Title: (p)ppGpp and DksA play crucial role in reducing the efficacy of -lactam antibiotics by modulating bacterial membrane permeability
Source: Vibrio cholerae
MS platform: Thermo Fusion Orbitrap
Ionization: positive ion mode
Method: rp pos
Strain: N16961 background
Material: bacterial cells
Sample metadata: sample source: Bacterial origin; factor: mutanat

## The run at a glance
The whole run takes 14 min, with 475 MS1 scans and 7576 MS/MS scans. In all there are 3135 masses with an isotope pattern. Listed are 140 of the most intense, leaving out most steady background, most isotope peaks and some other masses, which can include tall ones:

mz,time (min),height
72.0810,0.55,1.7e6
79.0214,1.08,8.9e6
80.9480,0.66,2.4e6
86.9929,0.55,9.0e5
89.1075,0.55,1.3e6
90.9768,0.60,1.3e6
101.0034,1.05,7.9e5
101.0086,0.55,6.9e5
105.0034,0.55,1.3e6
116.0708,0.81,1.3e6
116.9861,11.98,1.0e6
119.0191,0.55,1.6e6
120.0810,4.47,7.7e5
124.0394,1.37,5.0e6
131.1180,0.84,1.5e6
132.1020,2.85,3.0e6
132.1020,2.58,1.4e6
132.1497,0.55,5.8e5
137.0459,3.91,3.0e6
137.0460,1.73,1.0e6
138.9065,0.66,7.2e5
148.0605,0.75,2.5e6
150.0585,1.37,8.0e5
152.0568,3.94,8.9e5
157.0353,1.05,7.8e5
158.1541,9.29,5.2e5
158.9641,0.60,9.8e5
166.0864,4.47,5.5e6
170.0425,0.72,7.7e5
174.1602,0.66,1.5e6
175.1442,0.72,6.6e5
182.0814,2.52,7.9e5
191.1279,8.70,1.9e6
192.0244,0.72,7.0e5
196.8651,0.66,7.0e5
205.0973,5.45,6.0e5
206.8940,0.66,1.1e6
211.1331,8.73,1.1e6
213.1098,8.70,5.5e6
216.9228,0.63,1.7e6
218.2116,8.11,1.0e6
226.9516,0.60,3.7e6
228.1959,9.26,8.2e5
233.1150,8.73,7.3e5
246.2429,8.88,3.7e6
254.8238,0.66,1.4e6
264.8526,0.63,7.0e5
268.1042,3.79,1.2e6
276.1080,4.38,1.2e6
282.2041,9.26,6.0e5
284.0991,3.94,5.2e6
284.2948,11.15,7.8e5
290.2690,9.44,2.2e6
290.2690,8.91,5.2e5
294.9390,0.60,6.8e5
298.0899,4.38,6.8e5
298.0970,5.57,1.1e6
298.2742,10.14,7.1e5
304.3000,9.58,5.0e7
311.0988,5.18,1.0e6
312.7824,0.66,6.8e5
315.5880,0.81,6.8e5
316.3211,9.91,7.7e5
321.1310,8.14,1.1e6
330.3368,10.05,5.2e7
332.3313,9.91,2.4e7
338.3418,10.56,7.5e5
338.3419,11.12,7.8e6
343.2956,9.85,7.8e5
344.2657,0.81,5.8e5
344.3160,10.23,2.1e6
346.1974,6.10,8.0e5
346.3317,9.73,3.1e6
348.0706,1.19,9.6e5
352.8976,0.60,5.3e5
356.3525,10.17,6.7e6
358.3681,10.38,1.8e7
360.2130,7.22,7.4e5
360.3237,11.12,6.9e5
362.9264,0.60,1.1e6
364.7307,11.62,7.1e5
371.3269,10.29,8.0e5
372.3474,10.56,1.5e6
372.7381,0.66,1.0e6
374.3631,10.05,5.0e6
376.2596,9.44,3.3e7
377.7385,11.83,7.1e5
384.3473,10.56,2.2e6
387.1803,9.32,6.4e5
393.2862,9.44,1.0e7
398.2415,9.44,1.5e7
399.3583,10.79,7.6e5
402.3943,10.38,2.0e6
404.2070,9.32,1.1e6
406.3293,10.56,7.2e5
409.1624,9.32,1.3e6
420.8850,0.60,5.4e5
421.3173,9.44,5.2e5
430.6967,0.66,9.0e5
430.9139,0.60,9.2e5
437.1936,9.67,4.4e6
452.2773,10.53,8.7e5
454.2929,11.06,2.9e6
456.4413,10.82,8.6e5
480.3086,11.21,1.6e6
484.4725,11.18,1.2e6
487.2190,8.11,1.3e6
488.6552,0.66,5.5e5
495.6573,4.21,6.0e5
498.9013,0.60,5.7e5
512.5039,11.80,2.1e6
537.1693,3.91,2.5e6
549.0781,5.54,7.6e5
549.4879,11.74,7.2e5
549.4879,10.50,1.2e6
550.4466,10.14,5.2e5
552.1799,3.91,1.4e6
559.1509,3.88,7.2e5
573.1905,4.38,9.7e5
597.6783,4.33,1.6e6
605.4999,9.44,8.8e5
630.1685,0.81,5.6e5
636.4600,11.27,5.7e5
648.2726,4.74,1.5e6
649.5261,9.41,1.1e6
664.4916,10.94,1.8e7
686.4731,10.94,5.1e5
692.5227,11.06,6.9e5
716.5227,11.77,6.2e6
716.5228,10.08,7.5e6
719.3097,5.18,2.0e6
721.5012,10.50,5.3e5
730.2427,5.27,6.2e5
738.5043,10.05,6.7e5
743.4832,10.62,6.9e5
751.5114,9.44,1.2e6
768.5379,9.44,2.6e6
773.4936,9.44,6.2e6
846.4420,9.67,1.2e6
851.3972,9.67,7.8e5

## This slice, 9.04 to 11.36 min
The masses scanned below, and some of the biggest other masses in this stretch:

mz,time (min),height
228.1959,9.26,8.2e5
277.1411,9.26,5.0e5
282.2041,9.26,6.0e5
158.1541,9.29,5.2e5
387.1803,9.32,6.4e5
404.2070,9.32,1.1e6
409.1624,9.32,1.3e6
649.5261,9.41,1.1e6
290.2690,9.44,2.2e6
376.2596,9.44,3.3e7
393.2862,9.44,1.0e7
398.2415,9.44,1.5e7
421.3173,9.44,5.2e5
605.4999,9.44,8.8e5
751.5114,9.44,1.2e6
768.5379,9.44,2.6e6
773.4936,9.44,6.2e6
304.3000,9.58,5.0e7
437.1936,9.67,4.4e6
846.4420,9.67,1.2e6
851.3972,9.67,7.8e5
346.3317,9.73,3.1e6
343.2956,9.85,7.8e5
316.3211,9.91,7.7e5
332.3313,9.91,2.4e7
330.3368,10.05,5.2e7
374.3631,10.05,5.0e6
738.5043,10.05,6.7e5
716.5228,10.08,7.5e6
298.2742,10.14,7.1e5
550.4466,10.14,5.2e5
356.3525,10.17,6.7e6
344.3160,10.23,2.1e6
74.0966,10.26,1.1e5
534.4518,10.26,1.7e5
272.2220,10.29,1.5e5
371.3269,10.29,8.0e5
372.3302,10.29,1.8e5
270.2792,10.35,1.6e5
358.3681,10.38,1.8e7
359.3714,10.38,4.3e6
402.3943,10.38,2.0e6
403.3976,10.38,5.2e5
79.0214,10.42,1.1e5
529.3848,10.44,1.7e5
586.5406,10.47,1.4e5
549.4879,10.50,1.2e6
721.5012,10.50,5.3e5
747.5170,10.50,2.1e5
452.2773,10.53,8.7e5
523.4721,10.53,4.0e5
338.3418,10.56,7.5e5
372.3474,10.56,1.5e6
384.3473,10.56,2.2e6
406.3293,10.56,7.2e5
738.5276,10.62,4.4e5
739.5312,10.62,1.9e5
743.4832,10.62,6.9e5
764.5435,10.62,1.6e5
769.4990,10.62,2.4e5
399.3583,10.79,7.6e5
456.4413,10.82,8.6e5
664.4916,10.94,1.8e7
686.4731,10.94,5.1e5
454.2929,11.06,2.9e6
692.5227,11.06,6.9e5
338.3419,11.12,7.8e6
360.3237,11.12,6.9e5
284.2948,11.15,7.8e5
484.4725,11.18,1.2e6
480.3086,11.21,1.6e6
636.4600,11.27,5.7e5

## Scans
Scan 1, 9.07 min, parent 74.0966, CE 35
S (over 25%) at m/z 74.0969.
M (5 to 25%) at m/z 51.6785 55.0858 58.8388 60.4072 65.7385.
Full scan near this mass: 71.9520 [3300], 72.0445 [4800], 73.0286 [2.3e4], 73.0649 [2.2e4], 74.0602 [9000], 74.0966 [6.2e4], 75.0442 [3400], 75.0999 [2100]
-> Tentative composition C4H12N+. This scan alone may not settle the call.

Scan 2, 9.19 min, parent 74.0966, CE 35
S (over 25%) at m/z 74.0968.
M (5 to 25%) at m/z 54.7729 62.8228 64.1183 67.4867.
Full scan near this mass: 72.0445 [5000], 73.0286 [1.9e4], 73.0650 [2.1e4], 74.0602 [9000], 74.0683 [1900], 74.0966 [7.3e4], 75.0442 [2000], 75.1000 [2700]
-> Tentative composition C4H12N+. This scan alone may not settle the call.

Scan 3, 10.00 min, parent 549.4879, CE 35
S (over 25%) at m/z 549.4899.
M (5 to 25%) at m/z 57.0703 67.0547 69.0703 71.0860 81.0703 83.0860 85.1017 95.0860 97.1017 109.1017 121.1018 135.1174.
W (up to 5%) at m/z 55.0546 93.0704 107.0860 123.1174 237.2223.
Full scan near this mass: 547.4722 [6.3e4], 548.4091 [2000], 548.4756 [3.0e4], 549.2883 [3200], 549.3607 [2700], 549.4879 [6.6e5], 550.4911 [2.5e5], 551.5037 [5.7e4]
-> Composition C35H65O4+; not identified further. Class: Glycerolipids.
Peak assignments:
  55.0546 C4H7+
  57.0703 C4H9+
  67.0547 C5H7+
  69.0703 C5H9+
  71.0860 C5H11+
  81.0703 C6H9+
  83.0860 C6H11+
  85.1017 C6H13+
  93.0704 C7H9+
  95.0860 C7H11+
  97.1017 C7H13+
  107.0860 C8H11+
  109.1017 C8H13+
  121.1018 C9H13+
  123.1174 C9H15+
  135.1174 C10H15+
  237.2223 C16H29O+
  549.4899 C35H65O4+ (precursor)

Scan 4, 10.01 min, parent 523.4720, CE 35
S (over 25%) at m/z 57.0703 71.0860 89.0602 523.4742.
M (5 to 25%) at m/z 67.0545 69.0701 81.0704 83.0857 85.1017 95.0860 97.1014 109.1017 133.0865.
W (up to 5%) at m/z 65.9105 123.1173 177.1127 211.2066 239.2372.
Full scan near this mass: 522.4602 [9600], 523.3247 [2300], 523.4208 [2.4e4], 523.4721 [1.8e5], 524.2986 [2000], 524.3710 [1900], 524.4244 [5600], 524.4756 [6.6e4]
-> Likely formula C33H64O5 ([M+H-H2O]+, ion C33H63O4+). Class: Glycerolipids.
Peak assignments:
  57.0703 C4H9+
  67.0545 C5H7+
  69.0701 C5H9+
  71.0860 C5H11+
  81.0704 C6H9+
  83.0857 C6H11+
  85.1017 C6H13+
  95.0860 C7H11+
  97.1014 C7H13+
  109.1017 C8H13+
  123.1173 C9H15+
  211.2066 C14H27O+
  239.2372 C16H31O+
  523.4742 C33H63O4+ (precursor)

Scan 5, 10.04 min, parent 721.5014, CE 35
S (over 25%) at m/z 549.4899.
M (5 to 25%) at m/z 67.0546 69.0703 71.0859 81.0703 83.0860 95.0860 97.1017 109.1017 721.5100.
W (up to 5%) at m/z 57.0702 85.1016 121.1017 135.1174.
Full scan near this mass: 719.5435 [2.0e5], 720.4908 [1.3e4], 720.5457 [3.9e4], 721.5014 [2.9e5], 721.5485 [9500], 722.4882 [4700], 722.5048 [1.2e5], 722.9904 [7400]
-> Likely formula C38H73O10P ([M+H]+, ion C38H74O10P+). Class: Glycerophospholipids.
Peak assignments:
  57.0702 C4H9+
  67.0546 C5H7+
  69.0703 C5H9+
  71.0859 C5H11+
  81.0703 C6H9+
  83.0860 C6H11+
  85.1016 C6H13+
  95.0860 C7H11+
  97.1017 C7H13+
  109.1017 C8H13+
  121.1017 C9H13+
  135.1174 C10H15+
  549.4899 C35H65O4+
  721.5100 C38H74O10P+ (precursor)

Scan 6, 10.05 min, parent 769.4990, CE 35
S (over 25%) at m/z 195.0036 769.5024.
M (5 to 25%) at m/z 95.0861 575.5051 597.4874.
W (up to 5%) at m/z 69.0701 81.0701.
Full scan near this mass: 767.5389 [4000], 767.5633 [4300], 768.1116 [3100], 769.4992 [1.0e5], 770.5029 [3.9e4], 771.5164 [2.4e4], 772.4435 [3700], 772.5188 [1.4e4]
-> Likely formula C40H75O10P ([M+Na]+, ion C40H75NaO10P+). Class: Glycerophospholipids.
Peak assignments:
  69.0701 C5H9+
  81.0701 C6H9+
  95.0861 C7H11+
  195.0036 C3H9NaO6P+
  769.5024 C40H75NaO10P+ (precursor)

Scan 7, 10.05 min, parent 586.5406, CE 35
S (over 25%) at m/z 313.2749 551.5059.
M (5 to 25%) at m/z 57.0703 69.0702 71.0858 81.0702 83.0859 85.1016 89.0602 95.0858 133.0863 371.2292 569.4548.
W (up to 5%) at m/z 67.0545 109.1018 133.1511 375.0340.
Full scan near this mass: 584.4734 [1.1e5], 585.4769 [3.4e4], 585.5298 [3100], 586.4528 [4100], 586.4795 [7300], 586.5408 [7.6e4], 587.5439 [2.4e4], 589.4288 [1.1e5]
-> The fragments point to diacylglycerol: DG 16:0_16:0, C35H68O5, [M+NH4]+.
Peak assignments:
  57.0703 C4H9+
  67.0545 C5H7+
  69.0702 C5H9+
  71.0858 C5H11+
  81.0702 C6H9+
  83.0859 C6H11+
  85.1016 C6H13+
  95.0858 C7H11+
  109.1018 C8H13+
  313.2749 C19H37O3+
  551.5059 C35H67O4+ loss of H2O + NH3

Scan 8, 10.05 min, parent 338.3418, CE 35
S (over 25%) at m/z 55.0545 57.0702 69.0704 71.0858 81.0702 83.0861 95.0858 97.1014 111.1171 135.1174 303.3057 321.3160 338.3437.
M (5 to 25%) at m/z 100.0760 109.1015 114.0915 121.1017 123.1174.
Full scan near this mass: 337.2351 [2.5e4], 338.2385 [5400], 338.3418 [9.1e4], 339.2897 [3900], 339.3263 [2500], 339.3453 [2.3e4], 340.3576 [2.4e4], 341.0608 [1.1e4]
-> Tentative: FA 22:1 amide (C22H43NO, [M+H]+). Class: fatty acid amide.
Peak assignments:
  55.0545 C4H7+
  57.0702 C4H9+
  69.0704 C5H9+
  71.0858 C5H11+
  81.0702 C6H9+
  83.0861 C6H11+
  95.0858 C7H11+
  97.1014 C7H13+
  100.0760 C5H10NO+
  109.1015 C8H13+
  111.1171 C8H15+
  114.0915 C6H12NO+
  121.1017 C9H13+
  135.1174 C10H15+
  303.3057 C22H39+ loss of H2O + NH3
  321.3160 C22H41O+ loss of NH3
  338.3437 C22H44NO+ (precursor)

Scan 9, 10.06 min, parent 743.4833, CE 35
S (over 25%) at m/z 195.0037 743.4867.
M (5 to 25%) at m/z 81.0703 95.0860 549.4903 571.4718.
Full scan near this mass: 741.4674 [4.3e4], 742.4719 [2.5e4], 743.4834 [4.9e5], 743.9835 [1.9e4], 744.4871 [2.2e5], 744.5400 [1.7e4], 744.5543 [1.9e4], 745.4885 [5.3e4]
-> Likely formula C38H73O10P ([M+Na]+, ion C38H73NaO10P+). Class: Glycerophospholipids.
Peak assignments:
  81.0703 C6H9+
  95.0860 C7H11+
  195.0037 C3H9NaO6P+
  549.4903 C35H65O4+
  571.4718 C35H64NaO4+
  743.4867 C38H73NaO10P+ (precursor)

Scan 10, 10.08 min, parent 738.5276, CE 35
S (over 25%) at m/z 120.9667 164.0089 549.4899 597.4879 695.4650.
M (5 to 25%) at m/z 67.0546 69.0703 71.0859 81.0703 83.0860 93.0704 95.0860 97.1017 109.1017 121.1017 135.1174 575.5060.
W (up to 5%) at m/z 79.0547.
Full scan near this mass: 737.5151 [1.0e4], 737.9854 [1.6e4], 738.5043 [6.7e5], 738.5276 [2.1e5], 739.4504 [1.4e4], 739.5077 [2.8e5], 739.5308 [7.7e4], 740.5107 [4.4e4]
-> Appears at about the same time as scan 9, and the two masses fit one molecule, C38H73O10P, as [M+Na]+ there and [M+NH4]+ here. So this ion is probably C38H77NO10P+.
Peak assignments:
  67.0546 C5H7+
  69.0703 C5H9+
  71.0859 C5H11+
  79.0547 C6H7+
  81.0703 C6H9+
  83.0860 C6H11+
  93.0704 C7H9+
  95.0860 C7H11+
  97.1017 C7H13+
  109.1017 C8H13+
  121.1017 C9H13+
  135.1174 C10H15+
  549.4899 C35H65O4+
  575.5060 C37H67O4+
  597.4879 C32H70O7P+

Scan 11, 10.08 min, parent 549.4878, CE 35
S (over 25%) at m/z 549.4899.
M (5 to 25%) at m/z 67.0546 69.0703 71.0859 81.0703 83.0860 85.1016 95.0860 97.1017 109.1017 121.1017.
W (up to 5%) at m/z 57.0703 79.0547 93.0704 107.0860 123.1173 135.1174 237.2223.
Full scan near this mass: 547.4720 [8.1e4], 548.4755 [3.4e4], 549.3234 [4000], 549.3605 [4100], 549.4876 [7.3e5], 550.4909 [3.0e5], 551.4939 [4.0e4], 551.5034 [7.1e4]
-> Composition C35H65O4+; not identified further. Class: Glycerolipids.
Peak assignments:
  57.0703 C4H9+
  67.0546 C5H7+
  69.0703 C5H9+
  71.0859 C5H11+
  79.0547 C6H7+
  81.0703 C6H9+
  83.0860 C6H11+
  85.1016 C6H13+
  93.0704 C7H9+
  95.0860 C7H11+
  97.1017 C7H13+
  107.0860 C8H11+
  109.1017 C8H13+
  121.1017 C9H13+
  123.1173 C9H15+
  135.1174 C10H15+
  237.2223 C16H29O+
  549.4899 C35H65O4+ (precursor)

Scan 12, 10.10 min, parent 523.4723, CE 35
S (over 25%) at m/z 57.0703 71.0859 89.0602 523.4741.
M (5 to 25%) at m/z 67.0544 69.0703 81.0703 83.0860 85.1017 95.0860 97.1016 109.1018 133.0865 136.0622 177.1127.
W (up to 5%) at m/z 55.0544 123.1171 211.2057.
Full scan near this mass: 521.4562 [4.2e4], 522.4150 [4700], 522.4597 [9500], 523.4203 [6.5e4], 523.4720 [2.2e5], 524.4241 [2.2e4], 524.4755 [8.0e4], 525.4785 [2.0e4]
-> Likely formula C33H64O5 ([M+H-H2O]+, ion C33H63O4+). Class: Glycerolipids.
Peak assignments:
  55.0544 C4H7+
  57.0703 C4H9+
  67.0544 C5H7+
  69.0703 C5H9+
  71.0859 C5H11+
  81.0703 C6H9+
  83.0860 C6H11+
  85.1017 C6H13+
  95.0860 C7H11+
  97.1016 C7H13+
  109.1018 C8H13+
  123.1171 C9H15+
  211.2057 C14H27O+
  523.4741 C33H63O4+ (precursor)

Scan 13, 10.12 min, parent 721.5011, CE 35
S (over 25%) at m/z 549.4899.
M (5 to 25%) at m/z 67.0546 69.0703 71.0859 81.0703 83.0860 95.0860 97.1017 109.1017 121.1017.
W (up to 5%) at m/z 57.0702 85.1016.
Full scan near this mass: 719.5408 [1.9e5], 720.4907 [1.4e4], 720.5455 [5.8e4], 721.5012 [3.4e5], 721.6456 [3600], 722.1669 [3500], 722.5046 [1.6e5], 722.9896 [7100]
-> Likely formula C38H73O10P ([M+H]+, ion C38H74O10P+). Class: Glycerophospholipids.
Peak assignments:
  57.0702 C4H9+
  67.0546 C5H7+
  69.0703 C5H9+
  71.0859 C5H11+
  81.0703 C6H9+
  83.0860 C6H11+
  85.1016 C6H13+
  95.0860 C7H11+
  97.1017 C7H13+
  109.1017 C8H13+
  121.1017 C9H13+
  549.4899 C35H65O4+

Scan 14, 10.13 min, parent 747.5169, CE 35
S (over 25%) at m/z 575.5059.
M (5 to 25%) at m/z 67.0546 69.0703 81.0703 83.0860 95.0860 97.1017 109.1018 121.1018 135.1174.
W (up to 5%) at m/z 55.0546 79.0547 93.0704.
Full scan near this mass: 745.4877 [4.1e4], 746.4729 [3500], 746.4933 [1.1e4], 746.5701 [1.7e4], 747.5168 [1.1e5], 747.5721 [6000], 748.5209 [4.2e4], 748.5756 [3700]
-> Tentative composition C40H76O10P+.
Peak assignments:
  55.0546 C4H7+
  67.0546 C5H7+
  69.0703 C5H9+
  79.0547 C6H7+
  81.0703 C6H9+
  83.0860 C6H11+
  93.0704 C7H9+
  95.0860 C7H11+
  97.1017 C7H13+
  109.1018 C8H13+
  121.1018 C9H13+
  135.1174 C10H15+
  575.5059 C37H67O4+

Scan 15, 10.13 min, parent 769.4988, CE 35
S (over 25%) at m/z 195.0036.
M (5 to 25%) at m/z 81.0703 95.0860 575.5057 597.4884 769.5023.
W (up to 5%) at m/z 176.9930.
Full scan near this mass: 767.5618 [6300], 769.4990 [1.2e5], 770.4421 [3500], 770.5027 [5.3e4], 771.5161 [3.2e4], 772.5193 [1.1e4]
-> Likely formula C40H75O10P ([M+Na]+, ion C40H75NaO10P+). Class: Glycerophospholipids.
Peak assignments:
  81.0703 C6H9+
  95.0860 C7H11+
  176.9930 C3H7NaO5P+
  195.0036 C3H9NaO6P+
  575.5057 C37H67O4+
  769.5023 C40H75NaO10P+ (precursor)

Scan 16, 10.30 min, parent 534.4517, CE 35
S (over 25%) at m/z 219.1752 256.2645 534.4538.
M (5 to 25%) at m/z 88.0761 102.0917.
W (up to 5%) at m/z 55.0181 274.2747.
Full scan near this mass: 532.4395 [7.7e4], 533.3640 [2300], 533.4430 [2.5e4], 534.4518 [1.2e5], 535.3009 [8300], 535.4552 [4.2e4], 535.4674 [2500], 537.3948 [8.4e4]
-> Tentative composition C33H60NO4+.
Peak assignments:
  55.0181 C3H3O+
  88.0761 C4H10NO+
  102.0917 C5H12NO+
  219.1752 C15H23O+
  256.2645 C16H34NO+
  274.2747 C16H36NO2+
  534.4538 C33H60NO4+ (precursor)
Chance of each structure for C33H59NO4 [M+H]+:
  CCCCCCCCCCCCN(CCO)CCOC(=O)CCc1cc(C(C)(C)C)c(O)c(C(C)(C)C)c1 (in silico) 0.13
  something else 0.87

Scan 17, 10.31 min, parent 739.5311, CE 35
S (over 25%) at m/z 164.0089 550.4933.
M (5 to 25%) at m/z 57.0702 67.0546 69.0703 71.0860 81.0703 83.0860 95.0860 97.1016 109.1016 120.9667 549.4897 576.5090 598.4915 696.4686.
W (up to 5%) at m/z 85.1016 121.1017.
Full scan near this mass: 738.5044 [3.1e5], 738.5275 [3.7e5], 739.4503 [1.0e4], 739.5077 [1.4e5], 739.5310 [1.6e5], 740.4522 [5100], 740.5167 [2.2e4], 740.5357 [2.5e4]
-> Composition C38H77NO10P+; not identified further. The selected precursor is its M+1 isotope peak.

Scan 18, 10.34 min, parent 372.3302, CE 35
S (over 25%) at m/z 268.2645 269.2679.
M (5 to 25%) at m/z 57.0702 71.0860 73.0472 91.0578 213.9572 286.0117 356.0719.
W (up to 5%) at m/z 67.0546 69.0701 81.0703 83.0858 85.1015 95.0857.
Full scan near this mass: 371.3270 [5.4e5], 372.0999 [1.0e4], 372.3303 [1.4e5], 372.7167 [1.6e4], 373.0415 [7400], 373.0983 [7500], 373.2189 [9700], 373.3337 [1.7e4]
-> Composition C21H43N2O3+; not identified further. The selected precursor is its M+1 isotope peak.

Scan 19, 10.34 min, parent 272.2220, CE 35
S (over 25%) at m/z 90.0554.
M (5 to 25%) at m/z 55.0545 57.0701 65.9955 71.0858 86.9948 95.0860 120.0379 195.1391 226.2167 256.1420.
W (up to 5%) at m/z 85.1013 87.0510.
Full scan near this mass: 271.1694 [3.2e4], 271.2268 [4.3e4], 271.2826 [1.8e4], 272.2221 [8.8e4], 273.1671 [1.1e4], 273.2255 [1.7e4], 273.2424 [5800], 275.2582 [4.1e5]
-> Likely formula C15H29NO3 ([M+H]+, ion C15H30NO3+). Class: Carboxylic acids and derivatives.
Peak assignments:
  55.0545 C4H7+
  57.0701 C4H9+
  71.0858 C5H11+
  85.1013 C6H13+
  90.0554 C3H8NO2+
  95.0860 C7H11+
  195.1391 C12H19O2+
  226.2167 C14H28NO+ loss of CH2O2

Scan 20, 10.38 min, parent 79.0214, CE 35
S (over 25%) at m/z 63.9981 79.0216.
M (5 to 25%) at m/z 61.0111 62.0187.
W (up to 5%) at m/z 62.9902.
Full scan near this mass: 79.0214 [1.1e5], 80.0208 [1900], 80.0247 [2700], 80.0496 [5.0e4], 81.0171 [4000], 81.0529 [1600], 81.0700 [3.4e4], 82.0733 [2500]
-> Best structure, with high confidence: Dimethyl sulfoxide, C[S+](C)[O-] (C2H6OS, [M+H]+).
Peak assignments:
  61.0111 C2H5S+ loss of H2O
  62.9902 CH3OS+ loss of CH4
  79.0216 C2H7OS+ (precursor)
Chance of each structure for C2H6OS [M+H]+:
  Dimethyl sulfoxide, C[S+](C)[O-] 0.90
  something else 0.10

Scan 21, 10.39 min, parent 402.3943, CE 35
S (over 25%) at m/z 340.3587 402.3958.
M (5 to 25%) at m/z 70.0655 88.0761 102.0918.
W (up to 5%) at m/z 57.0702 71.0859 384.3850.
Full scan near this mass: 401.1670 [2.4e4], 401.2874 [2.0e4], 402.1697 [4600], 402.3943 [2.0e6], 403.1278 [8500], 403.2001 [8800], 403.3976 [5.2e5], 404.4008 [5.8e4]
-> [M+H]+ of C24H51NO3; a weak lead is 2-[2-(2-hydroxyethoxy)ethyl-octadecylamino]ethanol, CCCCCCCCCCCCCCCCCCN(CCO)CCOCCO or something close to it. Class: Organonitrogen compounds.
Peak assignments:
  57.0702 C4H9+
  70.0655 C4H8N+
  71.0859 C5H11+
  88.0761 C4H10NO+
  102.0918 C5H12NO+
  340.3587 C22H46NO+ loss of C2H6O2
  384.3850 C24H50NO2+ loss of H2O
  402.3958 C24H52NO3+ (precursor)

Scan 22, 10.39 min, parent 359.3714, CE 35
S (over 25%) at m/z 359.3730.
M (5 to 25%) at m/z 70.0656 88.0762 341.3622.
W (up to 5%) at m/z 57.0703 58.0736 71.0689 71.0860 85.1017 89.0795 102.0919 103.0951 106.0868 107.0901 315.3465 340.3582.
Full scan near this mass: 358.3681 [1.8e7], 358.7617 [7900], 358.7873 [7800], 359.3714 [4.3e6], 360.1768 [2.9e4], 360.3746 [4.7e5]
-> Composition C22H48NO2+; not identified further. The selected precursor is its M+1 isotope peak.

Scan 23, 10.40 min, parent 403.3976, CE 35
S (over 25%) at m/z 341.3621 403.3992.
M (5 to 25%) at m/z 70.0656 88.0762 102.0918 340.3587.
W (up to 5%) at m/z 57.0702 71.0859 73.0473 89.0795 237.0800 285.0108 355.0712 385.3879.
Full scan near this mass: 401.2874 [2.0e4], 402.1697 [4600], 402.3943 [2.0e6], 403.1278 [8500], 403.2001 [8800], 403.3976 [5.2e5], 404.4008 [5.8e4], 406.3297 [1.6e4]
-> Composition C24H52NO3+; not identified further. Class: Organonitrogen compounds. The selected precursor is its M+1 isotope peak.

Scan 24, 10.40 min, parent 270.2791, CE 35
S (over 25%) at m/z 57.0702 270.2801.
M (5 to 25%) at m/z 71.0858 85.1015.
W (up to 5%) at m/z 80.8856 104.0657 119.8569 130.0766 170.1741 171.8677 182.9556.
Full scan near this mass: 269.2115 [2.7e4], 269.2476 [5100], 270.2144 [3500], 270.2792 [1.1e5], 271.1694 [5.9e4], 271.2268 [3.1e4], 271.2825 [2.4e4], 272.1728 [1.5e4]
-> Composition C17H36NO+; not identified further. This scan alone may not settle the call.
Peak assignments:
  57.0702 C4H9+
  71.0858 C5H11+
  85.1015 C6H13+
  270.2801 C17H36NO+ (precursor)

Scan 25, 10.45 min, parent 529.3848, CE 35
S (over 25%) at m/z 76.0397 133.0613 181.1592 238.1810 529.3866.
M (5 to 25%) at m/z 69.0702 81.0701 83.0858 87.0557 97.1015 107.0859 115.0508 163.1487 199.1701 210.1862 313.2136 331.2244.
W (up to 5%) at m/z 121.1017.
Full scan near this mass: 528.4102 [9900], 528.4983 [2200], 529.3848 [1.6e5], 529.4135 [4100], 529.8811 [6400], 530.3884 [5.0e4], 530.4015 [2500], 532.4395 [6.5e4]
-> Likely formula C28H52N2O7 ([M+H]+, ion C28H53N2O7+). Class: Carboxylic acids and derivatives.
Peak assignments:
  69.0702 C5H9+
  76.0397 C2H6NO2+
  81.0701 C6H9+
  83.0858 C6H11+
  87.0557 C3H7N2O+
  97.1015 C7H13+
  107.0859 C8H11+
  115.0508 C4H7N2O2+
  121.1017 C9H13+
  133.0613 C4H9N2O3+
  163.1487 C12H19+
  181.1592 C12H21O+
  199.1701 C12H23O2+
  210.1862 C13H24NO+
  238.1810 C14H24NO2+
  313.2136 C16H29N2O4+
  331.2244 C16H31N2O5+
  529.3866 C28H53N2O7+ (precursor)

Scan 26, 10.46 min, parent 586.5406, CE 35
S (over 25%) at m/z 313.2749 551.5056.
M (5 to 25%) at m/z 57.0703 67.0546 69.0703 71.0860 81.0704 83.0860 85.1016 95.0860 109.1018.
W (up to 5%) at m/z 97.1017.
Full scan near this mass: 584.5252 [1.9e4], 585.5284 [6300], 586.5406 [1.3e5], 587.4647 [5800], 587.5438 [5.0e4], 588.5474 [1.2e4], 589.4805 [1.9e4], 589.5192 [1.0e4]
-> [M+NH4]+ of DG 16:0_16:0, C35H68O5 (rule-based lipid annotation).
Peak assignments:
  57.0703 C4H9+
  67.0546 C5H7+
  69.0703 C5H9+
  71.0860 C5H11+
  81.0704 C6H9+
  83.0860 C6H11+
  85.1016 C6H13+
  95.0860 C7H11+
  97.1017 C7H13+
  109.1018 C8H13+
  313.2749 C19H37O3+
  551.5056 C35H67O4+ loss of H2O + NH3

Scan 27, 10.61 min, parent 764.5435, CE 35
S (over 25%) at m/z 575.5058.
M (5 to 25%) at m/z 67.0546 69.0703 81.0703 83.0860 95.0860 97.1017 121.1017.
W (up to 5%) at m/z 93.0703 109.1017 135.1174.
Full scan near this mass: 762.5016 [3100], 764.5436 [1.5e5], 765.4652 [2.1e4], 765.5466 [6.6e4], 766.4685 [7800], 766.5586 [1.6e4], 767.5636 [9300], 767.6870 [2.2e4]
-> This mass peaks at the same time as that of scan 6, and together they fit one molecule, C40H75O10P, as [M+Na]+ there and [M+NH4]+ here. Fragments are those of a phosphatidylglycerol (or its isomer BMP). Mass fits PG 34:2, C40H75O10P, as [M+NH4]+. Sum composition; the individual chains are not resolved.
Peak assignments:
  67.0546 C5H7+
  69.0703 C5H9+
  81.0703 C6H9+
  83.0860 C6H11+
  93.0703 C7H9+
  95.0860 C7H11+
  97.1017 C7H13+
  109.1017 C8H13+
  121.1017 C9H13+
  135.1174 C10H15+
  575.5058 C37H67O4+

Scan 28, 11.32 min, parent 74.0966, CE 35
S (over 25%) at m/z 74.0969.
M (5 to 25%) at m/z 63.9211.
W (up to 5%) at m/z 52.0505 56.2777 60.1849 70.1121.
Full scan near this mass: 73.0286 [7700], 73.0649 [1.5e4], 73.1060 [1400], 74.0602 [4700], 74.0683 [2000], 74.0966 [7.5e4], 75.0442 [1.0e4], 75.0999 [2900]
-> Tentative composition C4H12N+. This scan alone may not settle the call.

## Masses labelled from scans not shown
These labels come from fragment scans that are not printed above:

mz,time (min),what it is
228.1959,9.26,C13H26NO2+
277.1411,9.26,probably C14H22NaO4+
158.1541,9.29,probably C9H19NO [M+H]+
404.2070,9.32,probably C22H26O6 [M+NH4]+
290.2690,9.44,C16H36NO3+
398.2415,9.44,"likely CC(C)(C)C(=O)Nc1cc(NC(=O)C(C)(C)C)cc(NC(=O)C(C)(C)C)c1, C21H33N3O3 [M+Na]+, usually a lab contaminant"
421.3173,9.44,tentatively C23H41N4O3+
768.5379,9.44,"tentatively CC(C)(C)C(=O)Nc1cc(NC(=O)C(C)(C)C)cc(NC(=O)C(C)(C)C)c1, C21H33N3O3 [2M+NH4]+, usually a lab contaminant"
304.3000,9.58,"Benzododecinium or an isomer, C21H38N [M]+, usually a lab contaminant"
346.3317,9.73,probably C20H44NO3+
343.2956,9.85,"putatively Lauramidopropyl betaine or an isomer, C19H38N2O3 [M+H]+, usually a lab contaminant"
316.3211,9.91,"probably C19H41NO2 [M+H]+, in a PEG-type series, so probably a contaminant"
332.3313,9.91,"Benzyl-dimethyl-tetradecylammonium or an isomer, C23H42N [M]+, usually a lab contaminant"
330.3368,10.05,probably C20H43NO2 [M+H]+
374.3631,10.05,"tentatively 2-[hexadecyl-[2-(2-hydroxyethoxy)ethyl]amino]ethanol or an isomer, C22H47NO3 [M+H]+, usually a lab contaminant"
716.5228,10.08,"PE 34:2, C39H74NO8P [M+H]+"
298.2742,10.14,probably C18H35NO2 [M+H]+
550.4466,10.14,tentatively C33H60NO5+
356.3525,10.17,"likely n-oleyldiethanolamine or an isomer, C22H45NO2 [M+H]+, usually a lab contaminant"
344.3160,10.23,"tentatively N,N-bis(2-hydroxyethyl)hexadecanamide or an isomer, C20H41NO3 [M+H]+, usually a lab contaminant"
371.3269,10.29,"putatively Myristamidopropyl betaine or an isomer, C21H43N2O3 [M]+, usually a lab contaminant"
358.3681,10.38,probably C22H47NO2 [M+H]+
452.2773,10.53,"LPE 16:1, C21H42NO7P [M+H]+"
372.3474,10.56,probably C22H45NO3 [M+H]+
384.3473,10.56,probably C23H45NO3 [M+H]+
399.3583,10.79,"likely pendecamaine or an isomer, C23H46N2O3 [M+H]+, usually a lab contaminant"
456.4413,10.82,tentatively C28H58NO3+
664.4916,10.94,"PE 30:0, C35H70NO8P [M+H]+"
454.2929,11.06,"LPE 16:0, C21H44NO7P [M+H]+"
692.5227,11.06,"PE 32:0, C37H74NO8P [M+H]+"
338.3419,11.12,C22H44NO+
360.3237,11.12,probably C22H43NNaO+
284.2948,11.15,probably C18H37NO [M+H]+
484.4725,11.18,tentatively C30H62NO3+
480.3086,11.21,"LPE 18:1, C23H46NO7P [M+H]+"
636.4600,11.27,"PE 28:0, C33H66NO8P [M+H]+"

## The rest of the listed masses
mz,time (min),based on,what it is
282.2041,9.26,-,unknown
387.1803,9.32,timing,probably [M+H]+ of the molecule that gives 404.2070 (C22H26O6)
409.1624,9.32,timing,probably [M+Na]+ of the molecule that gives 404.2070 (C22H26O6)
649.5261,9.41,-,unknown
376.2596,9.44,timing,"probably [M+H]+ of the molecule that gives 398.2415 (C21H33N3O3), usually a lab contaminant"
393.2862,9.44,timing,"probably [M+NH4]+ of the molecule that gives 398.2415 (C21H33N3O3), usually a lab contaminant"
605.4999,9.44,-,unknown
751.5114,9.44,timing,"probably [2M+H]+ of the molecule that gives 398.2415 (C21H33N3O3), usually a lab contaminant"
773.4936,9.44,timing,"probably [2M+Na]+ of the molecule that gives 398.2415 (C21H33N3O3), usually a lab contaminant"
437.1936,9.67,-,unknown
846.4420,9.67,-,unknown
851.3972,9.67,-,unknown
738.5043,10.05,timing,probably [M+Na]+ of the molecule that gives 716.5228 (PE 34:2)
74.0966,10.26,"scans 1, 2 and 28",tentatively C4H12N+
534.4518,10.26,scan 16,tentatively C33H60NO4+
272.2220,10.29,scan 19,probably C15H29NO3 [M+H]+
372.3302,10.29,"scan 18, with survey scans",probably an isotope peak of 371.3269
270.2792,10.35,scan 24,probably C17H36NO+
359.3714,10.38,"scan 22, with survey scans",probably an isotope peak of 358.3681
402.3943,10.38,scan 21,"tentatively 2-[2-(2-hydroxyethoxy)ethyl-octadecylamino]ethanol or an isomer, C24H51NO3 [M+H]+, usually a lab contaminant"
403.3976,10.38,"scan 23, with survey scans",probably an isotope peak of 402.3943
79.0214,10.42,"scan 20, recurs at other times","Dimethyl sulfoxide, C2H6OS [M+H]+, usually a lab contaminant (perhaps background, or a peak's tail)"
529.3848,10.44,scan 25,probably C28H52N2O7 [M+H]+
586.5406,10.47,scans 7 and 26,"DG 16:0_16:0, C35H68O5 [M+NH4]+"
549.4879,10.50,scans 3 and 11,C35H65O4+
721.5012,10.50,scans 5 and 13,probably C38H73O10P [M+H]+
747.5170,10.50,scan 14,tentatively C40H76O10P+
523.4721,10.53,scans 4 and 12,probably C33H64O5 [M+H-H2O]+
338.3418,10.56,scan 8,"tentatively FA 22:1 amide or an isomer, C22H43NO [M+H]+, usually a lab contaminant"
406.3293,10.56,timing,probably [M+Na]+ of the molecule that gives 384.3473 (C23H45NO3)
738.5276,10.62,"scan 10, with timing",probably [M+NH4]+ of the molecule that gives 743.4832 (C38H73O10P)
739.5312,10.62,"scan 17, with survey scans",probably an isotope peak of 738.5276
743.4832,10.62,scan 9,probably C38H73O10P [M+Na]+
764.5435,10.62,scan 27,"PG 34:2 or its isomer BMP, C40H75O10P [M+NH4]+"
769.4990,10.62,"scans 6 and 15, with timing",probably [M+Na]+ of the molecule that gives 764.5435 (PG 34:2 or its isomer BMP)
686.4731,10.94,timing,probably [M+Na]+ of the molecule that gives 664.4916 (PE 30:0)

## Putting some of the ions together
- At 9.32 min, 3 masses probably come from one molecule, C22H26O6: 404.2070 [M+NH4]+, 387.1803 [M+H]+ and 409.1624 [M+Na]+.
- At 9.44 min, 5 masses probably come from one molecule, likely CC(C)(C)C(=O)Nc1cc(NC(=O)C(C)(C)C)cc(NC(=O)C(C)(C)C)c1 (C21H33N3O3), usually a lab contaminant: 398.2415 [M+Na]+, 376.2596 [M+H]+, 393.2862 [M+NH4]+, 751.5114 [2M+H]+ and 773.4936 [2M+Na]+.
- At 10.08 min, 2 masses probably come from one molecule, PE 34:2 (C39H74NO8P): 716.5228 [M+H]+ and 738.5043 [M+Na]+.
- At 10.56 min, 2 masses probably come from one molecule, C23H45NO3: 384.3473 [M+H]+ and 406.3293 [M+Na]+.
- At 10.62 min, 2 masses probably come from one molecule, PG 34:2 or its isomer BMP (C40H75O10P): 764.5435 [M+NH4]+ and 769.4990 [M+Na]+.
- At 10.62 min, 2 masses probably come from one molecule, C38H73O10P: 743.4832 [M+Na]+ and 738.5276 [M+NH4]+.
- At 10.94 min, 2 masses probably come from one molecule, PE 30:0 (C35H70NO8P): 664.4916 [M+H]+ and 686.4731 [M+Na]+.